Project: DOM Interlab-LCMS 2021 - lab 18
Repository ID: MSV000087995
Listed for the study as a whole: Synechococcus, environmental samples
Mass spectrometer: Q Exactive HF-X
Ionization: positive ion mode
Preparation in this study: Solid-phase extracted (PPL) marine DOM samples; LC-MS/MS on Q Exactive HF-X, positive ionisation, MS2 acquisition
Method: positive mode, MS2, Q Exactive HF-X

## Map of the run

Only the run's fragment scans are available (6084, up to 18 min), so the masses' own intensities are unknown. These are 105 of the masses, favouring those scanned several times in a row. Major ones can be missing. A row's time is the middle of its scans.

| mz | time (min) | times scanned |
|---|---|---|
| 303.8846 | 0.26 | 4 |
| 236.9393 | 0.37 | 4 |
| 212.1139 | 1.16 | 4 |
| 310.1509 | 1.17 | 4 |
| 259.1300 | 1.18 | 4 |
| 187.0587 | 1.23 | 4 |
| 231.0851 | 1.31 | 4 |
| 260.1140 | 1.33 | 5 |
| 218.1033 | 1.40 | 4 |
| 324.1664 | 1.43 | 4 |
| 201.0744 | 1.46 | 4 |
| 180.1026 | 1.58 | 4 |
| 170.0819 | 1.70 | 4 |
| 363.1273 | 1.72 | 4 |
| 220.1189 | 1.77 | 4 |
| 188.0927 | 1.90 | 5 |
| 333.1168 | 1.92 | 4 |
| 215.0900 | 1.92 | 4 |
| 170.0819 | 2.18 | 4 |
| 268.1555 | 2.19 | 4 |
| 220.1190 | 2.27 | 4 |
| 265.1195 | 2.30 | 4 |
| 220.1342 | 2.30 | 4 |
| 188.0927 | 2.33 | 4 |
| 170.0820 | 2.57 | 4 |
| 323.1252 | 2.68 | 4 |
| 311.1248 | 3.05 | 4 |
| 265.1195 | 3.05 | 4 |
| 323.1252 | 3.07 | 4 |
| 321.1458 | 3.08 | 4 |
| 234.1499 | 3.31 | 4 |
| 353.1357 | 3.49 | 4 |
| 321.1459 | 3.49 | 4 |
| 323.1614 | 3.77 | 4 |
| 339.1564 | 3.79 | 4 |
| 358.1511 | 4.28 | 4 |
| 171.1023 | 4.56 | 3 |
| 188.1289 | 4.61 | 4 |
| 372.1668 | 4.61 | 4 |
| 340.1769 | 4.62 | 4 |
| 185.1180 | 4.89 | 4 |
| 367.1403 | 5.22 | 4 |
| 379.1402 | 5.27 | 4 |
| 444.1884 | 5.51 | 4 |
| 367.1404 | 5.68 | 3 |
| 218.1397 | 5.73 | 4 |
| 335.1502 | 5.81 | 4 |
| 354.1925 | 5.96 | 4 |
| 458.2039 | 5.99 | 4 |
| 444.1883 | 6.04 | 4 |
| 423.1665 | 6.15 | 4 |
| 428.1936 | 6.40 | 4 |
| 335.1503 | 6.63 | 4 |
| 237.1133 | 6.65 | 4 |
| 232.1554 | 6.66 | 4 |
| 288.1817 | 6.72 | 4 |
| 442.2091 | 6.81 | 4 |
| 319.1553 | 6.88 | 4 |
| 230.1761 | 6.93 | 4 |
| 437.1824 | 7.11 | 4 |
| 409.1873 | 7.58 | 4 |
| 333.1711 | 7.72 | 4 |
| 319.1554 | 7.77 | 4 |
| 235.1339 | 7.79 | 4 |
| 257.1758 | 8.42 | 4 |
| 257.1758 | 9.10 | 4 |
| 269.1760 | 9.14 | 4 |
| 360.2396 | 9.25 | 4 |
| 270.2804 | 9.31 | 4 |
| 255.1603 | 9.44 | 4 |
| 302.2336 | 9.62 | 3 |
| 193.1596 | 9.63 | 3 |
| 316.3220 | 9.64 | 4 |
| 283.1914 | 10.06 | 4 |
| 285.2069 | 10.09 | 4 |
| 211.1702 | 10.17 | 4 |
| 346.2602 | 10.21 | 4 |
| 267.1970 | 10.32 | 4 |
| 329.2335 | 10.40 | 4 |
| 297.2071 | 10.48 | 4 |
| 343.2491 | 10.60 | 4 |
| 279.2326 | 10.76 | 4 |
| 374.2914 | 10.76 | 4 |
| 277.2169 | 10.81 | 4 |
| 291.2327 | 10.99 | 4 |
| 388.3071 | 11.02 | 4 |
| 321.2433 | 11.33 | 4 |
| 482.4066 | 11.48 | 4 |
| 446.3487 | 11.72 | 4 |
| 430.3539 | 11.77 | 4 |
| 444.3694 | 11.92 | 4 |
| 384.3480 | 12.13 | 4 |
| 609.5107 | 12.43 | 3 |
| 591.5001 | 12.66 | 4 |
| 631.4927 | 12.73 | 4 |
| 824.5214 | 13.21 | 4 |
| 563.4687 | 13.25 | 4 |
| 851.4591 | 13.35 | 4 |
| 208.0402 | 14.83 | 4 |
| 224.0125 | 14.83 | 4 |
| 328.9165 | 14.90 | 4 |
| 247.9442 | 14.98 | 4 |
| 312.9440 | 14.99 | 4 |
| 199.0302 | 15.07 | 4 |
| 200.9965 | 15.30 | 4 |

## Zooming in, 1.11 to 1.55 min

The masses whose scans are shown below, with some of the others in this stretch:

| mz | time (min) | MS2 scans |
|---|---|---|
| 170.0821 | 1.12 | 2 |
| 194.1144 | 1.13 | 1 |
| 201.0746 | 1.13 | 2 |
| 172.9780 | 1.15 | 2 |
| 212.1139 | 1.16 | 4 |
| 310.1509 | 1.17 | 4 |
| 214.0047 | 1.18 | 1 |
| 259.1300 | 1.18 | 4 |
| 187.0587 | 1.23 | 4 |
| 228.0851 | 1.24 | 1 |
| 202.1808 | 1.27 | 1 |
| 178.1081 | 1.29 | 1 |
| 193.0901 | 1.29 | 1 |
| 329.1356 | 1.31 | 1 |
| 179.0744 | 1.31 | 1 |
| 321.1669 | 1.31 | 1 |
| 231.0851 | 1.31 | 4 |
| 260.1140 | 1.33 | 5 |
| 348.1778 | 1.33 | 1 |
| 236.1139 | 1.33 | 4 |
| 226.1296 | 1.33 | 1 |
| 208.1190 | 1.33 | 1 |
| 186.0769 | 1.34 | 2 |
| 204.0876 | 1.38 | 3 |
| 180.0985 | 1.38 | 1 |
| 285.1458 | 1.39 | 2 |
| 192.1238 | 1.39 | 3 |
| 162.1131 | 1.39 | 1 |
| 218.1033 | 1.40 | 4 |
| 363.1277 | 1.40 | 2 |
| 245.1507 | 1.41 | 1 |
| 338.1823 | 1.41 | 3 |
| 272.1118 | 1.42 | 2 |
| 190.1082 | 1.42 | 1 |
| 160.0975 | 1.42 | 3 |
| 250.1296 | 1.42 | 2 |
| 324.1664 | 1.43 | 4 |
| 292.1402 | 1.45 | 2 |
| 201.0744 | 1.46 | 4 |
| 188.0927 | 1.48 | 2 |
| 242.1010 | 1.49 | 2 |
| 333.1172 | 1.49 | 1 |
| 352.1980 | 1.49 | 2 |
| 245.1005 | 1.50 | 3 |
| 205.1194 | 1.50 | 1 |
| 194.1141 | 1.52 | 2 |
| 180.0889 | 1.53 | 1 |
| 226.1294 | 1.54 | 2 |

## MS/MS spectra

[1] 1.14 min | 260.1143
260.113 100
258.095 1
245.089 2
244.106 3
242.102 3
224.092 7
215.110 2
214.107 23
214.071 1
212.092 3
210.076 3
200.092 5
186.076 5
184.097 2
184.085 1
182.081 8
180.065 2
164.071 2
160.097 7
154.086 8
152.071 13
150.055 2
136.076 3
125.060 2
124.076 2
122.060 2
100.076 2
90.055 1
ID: C11H18NO6+; most likely C11H17NO6 as [M+H]+. No structure assigned. (p = 0.96).
Peak formulas, by exact mass: 90.055 = C3H8NO2+; 100.076 = C5H10NO+; 122.060 = C7H8NO+; 124.076 = C7H10NO+; 125.060 = C7H9O2+; 136.076 = C8H10NO+; 150.055 = C8H8NO2+; 152.071 = C8H10NO2+; 154.086 = C8H12NO2+; 160.097 = C7H14NO3+; 164.071 = C9H10NO2+; 180.065 = C9H10NO3+; 182.081 = C9H12NO3+ (loss of C2H6O3); 184.097 = C9H14NO3+ (loss of C2H4O3); 186.076 = C8H12NO4+ (loss of C3H6O2); 200.092 = C9H14NO4+ (loss of C2H4O2); 210.076 = C10H12NO4+; 212.092 = C10H14NO4+ (loss of CH4O2); 214.071 = C9H12NO5+ (loss of C2H6O); 214.107 = C10H16NO4+ (loss of CH2O2); 224.092 = C11H14NO4+ (loss of 2 H2O); 242.102 = C11H16NO5+ (loss of H2O); 260.113 = precursor

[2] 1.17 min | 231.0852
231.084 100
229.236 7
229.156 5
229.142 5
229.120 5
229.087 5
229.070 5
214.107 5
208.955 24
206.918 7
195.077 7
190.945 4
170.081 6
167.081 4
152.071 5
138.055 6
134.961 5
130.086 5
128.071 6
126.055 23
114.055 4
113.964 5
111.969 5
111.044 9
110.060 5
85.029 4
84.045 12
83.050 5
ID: The ion is C8H16NaO6+. This ion alone may not settle the call.

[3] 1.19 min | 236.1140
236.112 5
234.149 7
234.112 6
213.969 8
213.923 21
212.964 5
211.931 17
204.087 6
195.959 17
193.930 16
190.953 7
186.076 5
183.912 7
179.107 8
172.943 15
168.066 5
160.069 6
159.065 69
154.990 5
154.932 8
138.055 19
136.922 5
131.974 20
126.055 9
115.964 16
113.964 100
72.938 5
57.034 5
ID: Ion formula probably C9H18NO6+. This scan alone may not settle the call. Much of the strong signal is not assigned to this ion.

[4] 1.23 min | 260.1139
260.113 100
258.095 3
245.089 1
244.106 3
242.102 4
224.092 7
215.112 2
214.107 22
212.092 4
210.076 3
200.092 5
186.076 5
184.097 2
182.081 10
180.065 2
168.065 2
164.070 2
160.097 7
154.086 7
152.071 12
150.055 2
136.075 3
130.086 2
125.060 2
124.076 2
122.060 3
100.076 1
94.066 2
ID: The ion is C11H18NO6+. (p = 1.00). Likely class: Carboxylic acids and derivatives.
Peak formulas, by exact mass: 94.066 = C6H8N+; 100.076 = C5H10NO+; 122.060 = C7H8NO+; 124.076 = C7H10NO+; 125.060 = C7H9O2+; 130.086 = C6H12NO2+; 136.075 = C8H10NO+; 150.055 = C8H8NO2+; 152.071 = C8H10NO2+; 154.086 = C8H12NO2+; 160.097 = C7H14NO3+; 164.070 = C9H10NO2+; 168.065 = C8H10NO3+ (loss of C3H8O3); 180.065 = C9H10NO3+; 182.081 = C9H12NO3+ (loss of C2H6O3); 184.097 = C9H14NO3+ (loss of C2H4O3); 186.076 = C8H12NO4+ (loss of C3H6O2); 200.092 = C9H14NO4+ (loss of C2H4O2); 210.076 = C10H12NO4+; 212.092 = C10H14NO4+ (loss of CH4O2); 214.107 = C10H16NO4+ (loss of CH2O2); 224.092 = C11H14NO4+ (loss of 2 H2O); 242.102 = C11H16NO5+ (loss of H2O); 260.113 = precursor

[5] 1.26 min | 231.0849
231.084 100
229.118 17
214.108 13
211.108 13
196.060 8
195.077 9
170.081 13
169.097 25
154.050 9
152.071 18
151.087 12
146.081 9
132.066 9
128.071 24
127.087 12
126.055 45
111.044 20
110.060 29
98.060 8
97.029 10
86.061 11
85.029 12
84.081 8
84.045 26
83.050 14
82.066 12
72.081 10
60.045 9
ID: By mass alone: 111.044 C6H7O2+, 98.060 C5H8NO+, 97.029 C5H5O2+, 86.061 C4H8NO+, 85.029 C4H5O2+, 84.081 C5H10N+, 84.045 C4H6NO+, 82.066 C5H8N+, 72.081 C4H10N+, 60.045 C2H6NO+. Possible markers: 84.081 (lysine or pipecolate immonium), 84.045 (glutamate or glutamine fragment).

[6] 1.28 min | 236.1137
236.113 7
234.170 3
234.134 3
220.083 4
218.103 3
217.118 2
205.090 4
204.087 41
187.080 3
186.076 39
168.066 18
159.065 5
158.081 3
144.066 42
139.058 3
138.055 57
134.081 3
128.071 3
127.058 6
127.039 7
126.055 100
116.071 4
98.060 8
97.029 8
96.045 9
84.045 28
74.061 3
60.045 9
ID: Likely Methyl 2-acetamido-2-deoxy-glucopyranoside, COC1OC(CO)C(O)C(O)C1NC(C)=O or a close isomer (C9H17NO6, [M+H]+). (p = 0.76).
Peak formulas, by exact mass: 60.045 = C2H6NO+; 84.045 = C4H6NO+; 96.045 = C5H6NO+; 97.029 = C5H5O2+; 98.060 = C5H8NO+; 116.071 = C5H10NO2+; 126.055 = C6H8NO2+; 127.039 = C6H7O3+; 138.055 = C7H8NO2+; 144.066 = C6H10NO3+ (loss of C3H8O3); 159.065 = C7H11O4+ (loss of C2H7NO2); 168.066 = C8H10NO3+; 186.076 = C8H12NO4+; 204.087 = C8H14NO5+ (loss of CH4O); 220.083 = C8H14NO6+ (loss of CH4); 236.113 = precursor

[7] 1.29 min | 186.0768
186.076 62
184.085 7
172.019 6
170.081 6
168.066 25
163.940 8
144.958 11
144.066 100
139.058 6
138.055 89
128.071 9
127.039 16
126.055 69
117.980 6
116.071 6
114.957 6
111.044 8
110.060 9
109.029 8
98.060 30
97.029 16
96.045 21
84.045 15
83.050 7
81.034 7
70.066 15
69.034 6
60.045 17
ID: The ion is C8H12NO4+. Possibly formed in the source. (p = 1.00).
Peak formulas, by exact mass: 60.045 = C2H6NO+; 69.034 = C4H5O+; 70.066 = C4H8N+; 81.034 = C5H5O+; 83.050 = C5H7O+; 84.045 = C4H6NO+; 96.045 = C5H6NO+ (loss of C3H6O3); 97.029 = C5H5O2+ (loss of C3H7NO2); 98.060 = C5H8NO+ (loss of C3H4O3); 109.029 = C6H5O2+ (loss of C2H7NO2); 110.060 = C6H8NO+ (loss of C2H4O3); 111.044 = C6H7O2+ (loss of C2H5NO2); 116.071 = C5H10NO2+ (loss of C3H2O2); 126.055 = C6H8NO2+ (loss of C2H4O2); 127.039 = C6H7O3+ (loss of C2H5NO); 128.071 = C6H10NO2+ (loss of C2H2O2); 138.055 = C7H8NO2+ (loss of CH4O2); 144.066 = C6H10NO3+ (loss of C2H2O); 168.066 = C8H10NO3+ (loss of H2O); 186.076 = precursor

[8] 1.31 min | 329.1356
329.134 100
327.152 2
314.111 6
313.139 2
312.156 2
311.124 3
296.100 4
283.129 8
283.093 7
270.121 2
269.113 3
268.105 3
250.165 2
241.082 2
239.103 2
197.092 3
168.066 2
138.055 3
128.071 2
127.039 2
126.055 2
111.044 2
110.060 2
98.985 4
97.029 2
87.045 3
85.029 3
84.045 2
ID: C14H21N2O7+; most likely C14H20N2O7 as [M+H]+. No structure assigned. (p = 0.93).
Peak formulas, by exact mass: 84.045 = C4H6NO+; 85.029 = C4H5O2+; 87.045 = C4H7O2+; 97.029 = C5H5O2+; 110.060 = C6H8NO+; 111.044 = C6H7O2+; 126.055 = C6H8NO2+; 127.039 = C6H7O3+; 128.071 = C6H10NO2+; 138.055 = C7H8NO2+; 168.066 = C8H10NO3+; 197.092 = C9H13N2O3+; 239.103 = C11H15N2O4+ (loss of C3H6O3); 241.082 = C10H13N2O5+ (loss of C4H8O2); 268.105 = C12H16N2O5+•; 269.113 = C12H17N2O5+ (loss of C2H4O2); 270.121 = C12H18N2O5+•; 283.093 = C12H15N2O6+ (loss of C2H6O); 283.129 = C13H19N2O5+ (loss of CH2O2); 296.100 = C13H16N2O6+•; 311.124 = C14H19N2O6+ (loss of H2O); 314.111 = C13H18N2O7+•; 329.134 = precursor
Candidates for C14H20N2O7 [M+H]+, with the chance of each: 0.35 CC=C(NC1=C(OC)C(=NCC(=O)O)CC(O)(CO)C1)C(=O)O; 0.07 COC1=C(NCC(=O)O)CC(=CO)C=C1NC(C(=O)O)C(C)O; 0.58 not listed

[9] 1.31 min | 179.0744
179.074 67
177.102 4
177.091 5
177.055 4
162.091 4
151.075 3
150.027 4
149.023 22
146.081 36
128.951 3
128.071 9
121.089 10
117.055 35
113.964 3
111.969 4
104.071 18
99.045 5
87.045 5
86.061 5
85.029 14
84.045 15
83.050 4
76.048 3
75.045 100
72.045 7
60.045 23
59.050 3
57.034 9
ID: Ion formula probably C7H15O3S+. This ion alone may not settle the call. (p = 0.74).
Peak formulas, by exact mass: 57.034 = C3H5O+; 75.045 = C3H7O2+; 85.029 = C4H5O2+; 87.045 = C4H7O2+ (loss of C3H8OS); 99.045 = C5H7O2+; 117.055 = C5H9O3+ (loss of C2H6S); 179.074 = precursor

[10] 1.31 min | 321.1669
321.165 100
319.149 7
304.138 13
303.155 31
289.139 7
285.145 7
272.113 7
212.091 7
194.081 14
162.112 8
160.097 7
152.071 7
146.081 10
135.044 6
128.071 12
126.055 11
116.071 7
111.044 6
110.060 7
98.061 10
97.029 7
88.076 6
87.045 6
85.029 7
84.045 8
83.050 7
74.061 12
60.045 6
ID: The ion is C13H25N2O7+. (p = 0.96).
Peak formulas, by exact mass: 60.045 = C2H6NO+; 74.061 = C3H8NO+; 83.050 = C5H7O+; 84.045 = C4H6NO+; 85.029 = C4H5O2+; 87.045 = C4H7O2+; 88.076 = C4H10NO+; 97.029 = C5H5O2+; 98.061 = C5H8NO+; 110.060 = C6H8NO+; 111.044 = C6H7O2+; 116.071 = C5H10NO2+; 126.055 = C6H8NO2+; 128.071 = C6H10NO2+; 135.044 = C8H7O2+; 146.081 = C6H12NO3+; 152.071 = C8H10NO2+; 160.097 = C7H14NO3+; 162.112 = C7H16NO3+; 194.081 = C10H12NO3+; 212.091 = C10H14NO4+; 272.113 = C12H18NO6+; 285.145 = C13H21N2O5+ (loss of 2 H2O); 289.139 = C12H21N2O6+ (loss of CH4O); 303.155 = C13H23N2O6+ (loss of H2O); 321.165 = precursor

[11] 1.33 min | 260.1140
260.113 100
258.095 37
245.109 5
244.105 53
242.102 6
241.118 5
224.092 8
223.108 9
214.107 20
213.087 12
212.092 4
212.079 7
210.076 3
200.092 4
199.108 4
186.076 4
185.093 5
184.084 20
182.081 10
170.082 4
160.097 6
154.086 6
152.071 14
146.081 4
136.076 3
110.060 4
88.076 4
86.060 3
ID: Ion formula probably C11H18NO6+.

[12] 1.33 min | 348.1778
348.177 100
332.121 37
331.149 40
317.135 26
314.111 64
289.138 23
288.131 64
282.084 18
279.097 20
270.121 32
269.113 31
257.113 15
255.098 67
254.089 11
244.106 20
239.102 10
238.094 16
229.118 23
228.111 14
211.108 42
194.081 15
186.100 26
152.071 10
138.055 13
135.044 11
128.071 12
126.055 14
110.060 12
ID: C14H26N3O7+; most likely C14H22N2O7 as [M+NH4]+. No structure assigned. (p = 0.73).
Peak formulas, by exact mass: 110.060 = C6H8NO+; 126.055 = C6H8NO2+; 128.071 = C6H10NO2+; 135.044 = C8H7O2+; 138.055 = C7H8NO2+; 152.071 = C8H10NO2+; 211.108 = C10H15N2O3+; 228.111 = C10H16N2O4+•; 229.118 = C10H17N2O4+; 238.094 = C11H14N2O4+•; 244.106 = C10H16N2O5+•; 254.089 = C11H14N2O5+•; 255.098 = C11H15N2O5+; 257.113 = C11H17N2O5+ (loss of C3H9NO2); 269.113 = C12H17N2O5+; 270.121 = C12H18N2O5+•; 288.131 = C12H20N2O6+•; 317.135 = C13H21N2O7+ (loss of CH5N); 348.177 = precursor

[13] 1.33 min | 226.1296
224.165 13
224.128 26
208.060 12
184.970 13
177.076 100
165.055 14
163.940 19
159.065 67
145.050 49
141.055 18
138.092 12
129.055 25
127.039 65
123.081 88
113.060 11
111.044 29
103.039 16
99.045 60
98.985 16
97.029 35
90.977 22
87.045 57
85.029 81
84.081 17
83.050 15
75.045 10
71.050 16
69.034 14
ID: The ion is C8H20NO6+. (p = 1.00). Likely class: Organooxygen compounds.
Peak formulas, by exact mass: 69.034 = C4H5O+; 71.050 = C4H7O+; 75.045 = C3H7O2+; 83.050 = C5H7O+; 85.029 = C4H5O2+; 87.045 = C4H7O2+; 97.029 = C5H5O2+; 99.045 = C5H7O2+; 103.039 = C4H7O3+; 111.044 = C6H7O2+; 113.060 = C6H9O2+; 127.039 = C6H7O3+; 129.055 = C6H9O3+; 141.055 = C7H9O3+; 145.050 = C6H9O4+; 159.065 = C7H11O4+; 177.076 = C7H13O5+

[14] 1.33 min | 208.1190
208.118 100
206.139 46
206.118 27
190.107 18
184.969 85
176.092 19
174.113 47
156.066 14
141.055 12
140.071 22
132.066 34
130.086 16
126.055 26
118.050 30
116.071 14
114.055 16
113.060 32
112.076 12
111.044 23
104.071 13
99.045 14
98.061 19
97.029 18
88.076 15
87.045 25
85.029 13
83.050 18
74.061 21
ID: Ion formula probably C8H18NO5+. (p = 0.85).
Peak formulas, by exact mass: 74.061 = C3H8NO+; 83.050 = C5H7O+; 85.029 = C4H5O2+; 87.045 = C4H7O2+; 88.076 = C4H10NO+; 97.029 = C5H5O2+; 98.061 = C5H8NO+; 99.045 = C5H7O2+; 104.071 = C4H10NO2+; 111.044 = C6H7O2+; 112.076 = C6H10NO+; 113.060 = C6H9O2+; 114.055 = C5H8NO2+; 116.071 = C5H10NO2+ (loss of C3H8O3); 118.050 = C4H8NO3+ (loss of C4H10O2); 126.055 = C6H8NO2+; 130.086 = C6H12NO2+ (loss of C2H6O3); 132.066 = C5H10NO3+ (loss of C3H8O2); 140.071 = C7H10NO2+; 141.055 = C7H9O3+; 156.066 = C7H10NO3+; 176.092 = C7H14NO4+ (loss of CH4O); 190.107 = C8H16NO4+ (loss of H2O); 208.118 = precursor
Candidates for C8H17NO5 [M+H]+, with the chance of each: 0.09 Miglitol, OCCN1CC(O)C(O)C(O)C1CO; 0.07 2-(2-aminoethyl)-6-(hydroxymethyl)oxane-3,4,5-triol, NCCC1OC(CO)C(O)C(O)C1O; 0.84 not listed

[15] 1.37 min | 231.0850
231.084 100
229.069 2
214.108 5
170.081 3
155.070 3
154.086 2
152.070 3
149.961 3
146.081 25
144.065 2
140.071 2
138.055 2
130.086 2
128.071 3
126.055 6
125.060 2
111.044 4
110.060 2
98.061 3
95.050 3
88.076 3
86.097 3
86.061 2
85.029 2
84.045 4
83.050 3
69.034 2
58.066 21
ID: By mass alone: 110.060 C6H8NO+, 98.061 C5H8NO+, 95.050 C6H7O+, 88.076 C4H10NO+, 86.061 C4H8NO+, 85.029 C4H5O2+, 84.045 C4H6NO+, 83.050 C5H7O+, 69.034 C4H5O+, 58.066 C3H8N+. Possible markers: 84.045 (glutamate or glutamine fragment).

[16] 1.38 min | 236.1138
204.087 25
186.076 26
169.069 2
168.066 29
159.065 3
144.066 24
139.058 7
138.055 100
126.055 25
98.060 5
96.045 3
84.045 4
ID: [M+H]+, C9H17NO6, C1(O)C(CO)OC(OC)C(NC(C)=O)C1O, Methyl 2-acetamido-2-deoxy-beta-D-glucopyranoside [level 2].
Peak formulas, by exact mass: 126.055 = C6H8NO2+; 138.055 = C7H8NO2+; 144.066 = C6H10NO3+ (loss of C3H8O3); 168.066 = C8H10NO3+; 186.076 = C8H12NO4+; 204.087 = C8H14NO5+ HexNAc oxonium

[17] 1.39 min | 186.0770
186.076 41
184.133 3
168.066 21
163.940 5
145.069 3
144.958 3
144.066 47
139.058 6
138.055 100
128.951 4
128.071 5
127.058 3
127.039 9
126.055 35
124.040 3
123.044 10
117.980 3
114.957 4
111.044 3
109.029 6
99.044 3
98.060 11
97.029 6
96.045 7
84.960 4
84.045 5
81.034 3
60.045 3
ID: The ion is C8H12NO4+. Possibly formed in the source. (p = 1.00).
Peak formulas, by exact mass: 84.045 = C4H6NO+; 96.045 = C5H6NO+ (loss of C3H6O3); 97.029 = C5H5O2+ (loss of C3H7NO2); 98.060 = C5H8NO+ (loss of C3H4O3); 109.029 = C6H5O2+ (loss of C2H7NO2); 123.044 = C7H7O2+ (loss of CH5NO2); 126.055 = C6H8NO2+ (loss of C2H4O2); 127.039 = C6H7O3+ (loss of C2H5NO); 128.071 = C6H10NO2+ (loss of C2H2O2); 138.055 = C7H8NO2+ (loss of CH4O2); 144.066 = C6H10NO3+ (loss of C2H2O); 168.066 = C8H10NO3+ (loss of H2O); 186.076 = precursor

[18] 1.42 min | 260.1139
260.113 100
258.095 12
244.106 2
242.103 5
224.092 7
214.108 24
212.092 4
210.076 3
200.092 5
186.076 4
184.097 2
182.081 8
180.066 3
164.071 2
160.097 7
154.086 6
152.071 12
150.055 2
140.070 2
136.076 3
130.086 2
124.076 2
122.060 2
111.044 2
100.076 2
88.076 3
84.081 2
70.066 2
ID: C11H18NO6+; most likely C11H17NO6 as [M+H]+. No structure assigned. (p = 0.94). Likely class: Carboxylic acids and derivatives.
Peak formulas, by exact mass: 70.066 = C4H8N+; 84.081 = C5H10N+; 88.076 = C4H10NO+; 100.076 = C5H10NO+; 111.044 = C6H7O2+; 122.060 = C7H8NO+; 124.076 = C7H10NO+; 130.086 = C6H12NO2+; 136.076 = C8H10NO+; 140.070 = C7H10NO2+; 150.055 = C8H8NO2+; 152.071 = C8H10NO2+; 154.086 = C8H12NO2+; 160.097 = C7H14NO3+; 164.071 = C9H10NO2+; 180.066 = C9H10NO3+; 182.081 = C9H12NO3+ (loss of C2H6O3); 184.097 = C9H14NO3+ (loss of C2H4O3); 186.076 = C8H12NO4+ (loss of C3H6O2); 200.092 = C9H14NO4+ (loss of C2H4O2); 210.076 = C10H12NO4+; 212.092 = C10H14NO4+ (loss of CH4O2); 214.108 = C10H16NO4+ (loss of CH2O2); 224.092 = C11H14NO4+ (loss of 2 H2O); 242.103 = C11H16NO5+ (loss of H2O); 260.113 = precursor

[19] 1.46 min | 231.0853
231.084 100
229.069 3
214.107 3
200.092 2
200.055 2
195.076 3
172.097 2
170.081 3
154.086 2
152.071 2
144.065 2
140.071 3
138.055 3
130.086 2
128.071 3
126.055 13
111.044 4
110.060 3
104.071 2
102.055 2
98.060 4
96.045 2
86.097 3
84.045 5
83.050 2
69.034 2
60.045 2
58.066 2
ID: By mass alone: 110.060 C6H8NO+, 102.055 C4H8NO2+, 98.060 C5H8NO+, 96.045 C5H6NO+, 84.045 C4H6NO+, 83.050 C5H7O+, 69.034 C4H5O+, 60.045 C2H6NO+, 58.066 C3H8N+. Possible markers: 84.045 (glutamate or glutamine fragment).

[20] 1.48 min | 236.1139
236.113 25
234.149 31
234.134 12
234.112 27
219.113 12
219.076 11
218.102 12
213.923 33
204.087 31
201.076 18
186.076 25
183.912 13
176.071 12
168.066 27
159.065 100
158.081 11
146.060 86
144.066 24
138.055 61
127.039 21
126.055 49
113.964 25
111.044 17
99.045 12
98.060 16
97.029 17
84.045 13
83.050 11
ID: C9H18NO6+; most likely C9H17NO6 as [M+H]+. No structure assigned. (p = 0.85). Likely class: Organooxygen compounds.
Peak formulas, by exact mass: 83.050 = C5H7O+; 84.045 = C4H6NO+; 97.029 = C5H5O2+; 98.060 = C5H8NO+; 99.045 = C5H7O2+; 111.044 = C6H7O2+; 126.055 = C6H8NO2+; 127.039 = C6H7O3+; 138.055 = C7H8NO2+; 144.066 = C6H10NO3+ (loss of C3H8O3); 146.060 = C9H8NO+; 158.081 = C7H12NO3+ (loss of C2H6O3); 159.065 = C7H11O4+ (loss of C2H7NO2); 168.066 = C8H10NO3+; 186.076 = C8H12NO4+; 201.076 = C9H13O5+ (loss of H2O + NH3); 204.087 = C8H14NO5+ (loss of CH4O); 218.102 = C9H16NO5+ (loss of H2O); 236.113 = precursor
Candidates for C9H17NO6 [M+H]+, with the chance of each: 0.18 COC1C(O)C(CO)OC(O)C1NC(C)=O; 0.07 Methyl 2-acetamido-2-deoxy-glucopyranoside, COC1OC(CO)C(O)C(O)C1NC(C)=O; 0.05 COC1OC(CO)C(O)C(NC(C)=O)C1O; 0.70 not listed

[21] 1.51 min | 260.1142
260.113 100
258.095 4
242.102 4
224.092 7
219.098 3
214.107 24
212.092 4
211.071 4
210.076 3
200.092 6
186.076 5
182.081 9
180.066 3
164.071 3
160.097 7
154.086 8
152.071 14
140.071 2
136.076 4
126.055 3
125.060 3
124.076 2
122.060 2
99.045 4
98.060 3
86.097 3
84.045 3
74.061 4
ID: The ion is C11H18NO6+. (p = 1.00).
Peak formulas, by exact mass: 74.061 = C3H8NO+; 84.045 = C4H6NO+; 86.097 = C5H12N+; 98.060 = C5H8NO+; 99.045 = C5H7O2+; 122.060 = C7H8NO+; 124.076 = C7H10NO+; 125.060 = C7H9O2+; 126.055 = C6H8NO2+; 136.076 = C8H10NO+; 140.071 = C7H10NO2+; 152.071 = C8H10NO2+; 154.086 = C8H12NO2+; 160.097 = C7H14NO3+; 164.071 = C9H10NO2+; 180.066 = C9H10NO3+; 182.081 = C9H12NO3+ (loss of C2H6O3); 186.076 = C8H12NO4+ (loss of C3H6O2); 200.092 = C9H14NO4+ (loss of C2H4O2); 210.076 = C10H12NO4+; 212.092 = C10H14NO4+ (loss of CH4O2); 214.107 = C10H16NO4+ (loss of CH2O2); 224.092 = C11H14NO4+ (loss of 2 H2O); 242.102 = C11H16NO5+ (loss of H2O); 260.113 = precursor

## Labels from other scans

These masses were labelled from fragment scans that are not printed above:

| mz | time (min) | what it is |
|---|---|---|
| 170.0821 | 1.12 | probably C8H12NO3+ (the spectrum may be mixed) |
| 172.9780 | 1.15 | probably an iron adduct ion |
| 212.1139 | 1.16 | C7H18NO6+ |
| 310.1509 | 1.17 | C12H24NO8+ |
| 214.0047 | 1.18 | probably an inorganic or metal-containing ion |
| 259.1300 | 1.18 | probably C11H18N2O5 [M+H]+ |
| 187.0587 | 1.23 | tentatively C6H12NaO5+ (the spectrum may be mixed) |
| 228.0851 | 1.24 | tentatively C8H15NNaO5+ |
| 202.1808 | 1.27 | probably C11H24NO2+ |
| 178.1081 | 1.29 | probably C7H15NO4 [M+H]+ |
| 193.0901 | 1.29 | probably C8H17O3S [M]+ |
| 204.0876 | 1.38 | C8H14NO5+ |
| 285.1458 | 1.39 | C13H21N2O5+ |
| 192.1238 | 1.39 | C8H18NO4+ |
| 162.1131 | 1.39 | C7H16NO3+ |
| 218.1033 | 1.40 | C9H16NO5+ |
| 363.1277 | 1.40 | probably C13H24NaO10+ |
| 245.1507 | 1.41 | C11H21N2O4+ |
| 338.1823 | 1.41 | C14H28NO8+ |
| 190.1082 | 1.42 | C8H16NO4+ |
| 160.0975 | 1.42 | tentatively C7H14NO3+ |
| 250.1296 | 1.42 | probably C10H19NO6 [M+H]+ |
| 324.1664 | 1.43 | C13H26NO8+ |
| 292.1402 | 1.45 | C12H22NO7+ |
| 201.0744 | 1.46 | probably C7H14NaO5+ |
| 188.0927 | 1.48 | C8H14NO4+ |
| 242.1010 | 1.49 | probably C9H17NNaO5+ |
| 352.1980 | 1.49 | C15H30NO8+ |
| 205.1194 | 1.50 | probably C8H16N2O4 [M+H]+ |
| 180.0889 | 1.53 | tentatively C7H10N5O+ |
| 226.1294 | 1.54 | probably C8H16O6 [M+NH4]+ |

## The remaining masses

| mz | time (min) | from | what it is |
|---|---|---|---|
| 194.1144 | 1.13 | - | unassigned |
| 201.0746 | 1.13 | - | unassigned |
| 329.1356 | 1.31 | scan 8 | probably C14H20N2O7 [M+H]+ |
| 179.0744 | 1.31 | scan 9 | tentatively C7H15O3S+ |
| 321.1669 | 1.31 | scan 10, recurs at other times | C13H25N2O7+ (perhaps background, or a peak's tail) |
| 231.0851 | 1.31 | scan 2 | probably C8H16NaO6+ |
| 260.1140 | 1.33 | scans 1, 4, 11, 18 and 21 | probably C11H17NO6 [M+H]+ |
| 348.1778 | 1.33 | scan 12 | probably C14H22N2O7 [M+NH4]+ |
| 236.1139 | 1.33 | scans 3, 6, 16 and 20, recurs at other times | likely Methyl 2-acetamido-2-deoxy-glucopyranoside or an isomer, C9H17NO6 [M+H]+ (perhaps background, or a peak's tail) |
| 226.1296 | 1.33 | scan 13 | C8H20NO6+ |
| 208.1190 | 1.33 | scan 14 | tentatively C8H18NO5+ |
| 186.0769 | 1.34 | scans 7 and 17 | C8H12NO4+ |
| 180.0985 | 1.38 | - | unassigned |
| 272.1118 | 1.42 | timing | probably [M+Na]+ of the molecule that gives 250.1296 (C10H19NO6) |
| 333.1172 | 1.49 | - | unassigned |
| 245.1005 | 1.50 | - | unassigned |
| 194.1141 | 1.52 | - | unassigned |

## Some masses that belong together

- At 1.42 min, 2 masses probably come from one molecule, C10H19NO6: 250.1296 [M+H]+ and 272.1118 [M+Na]+.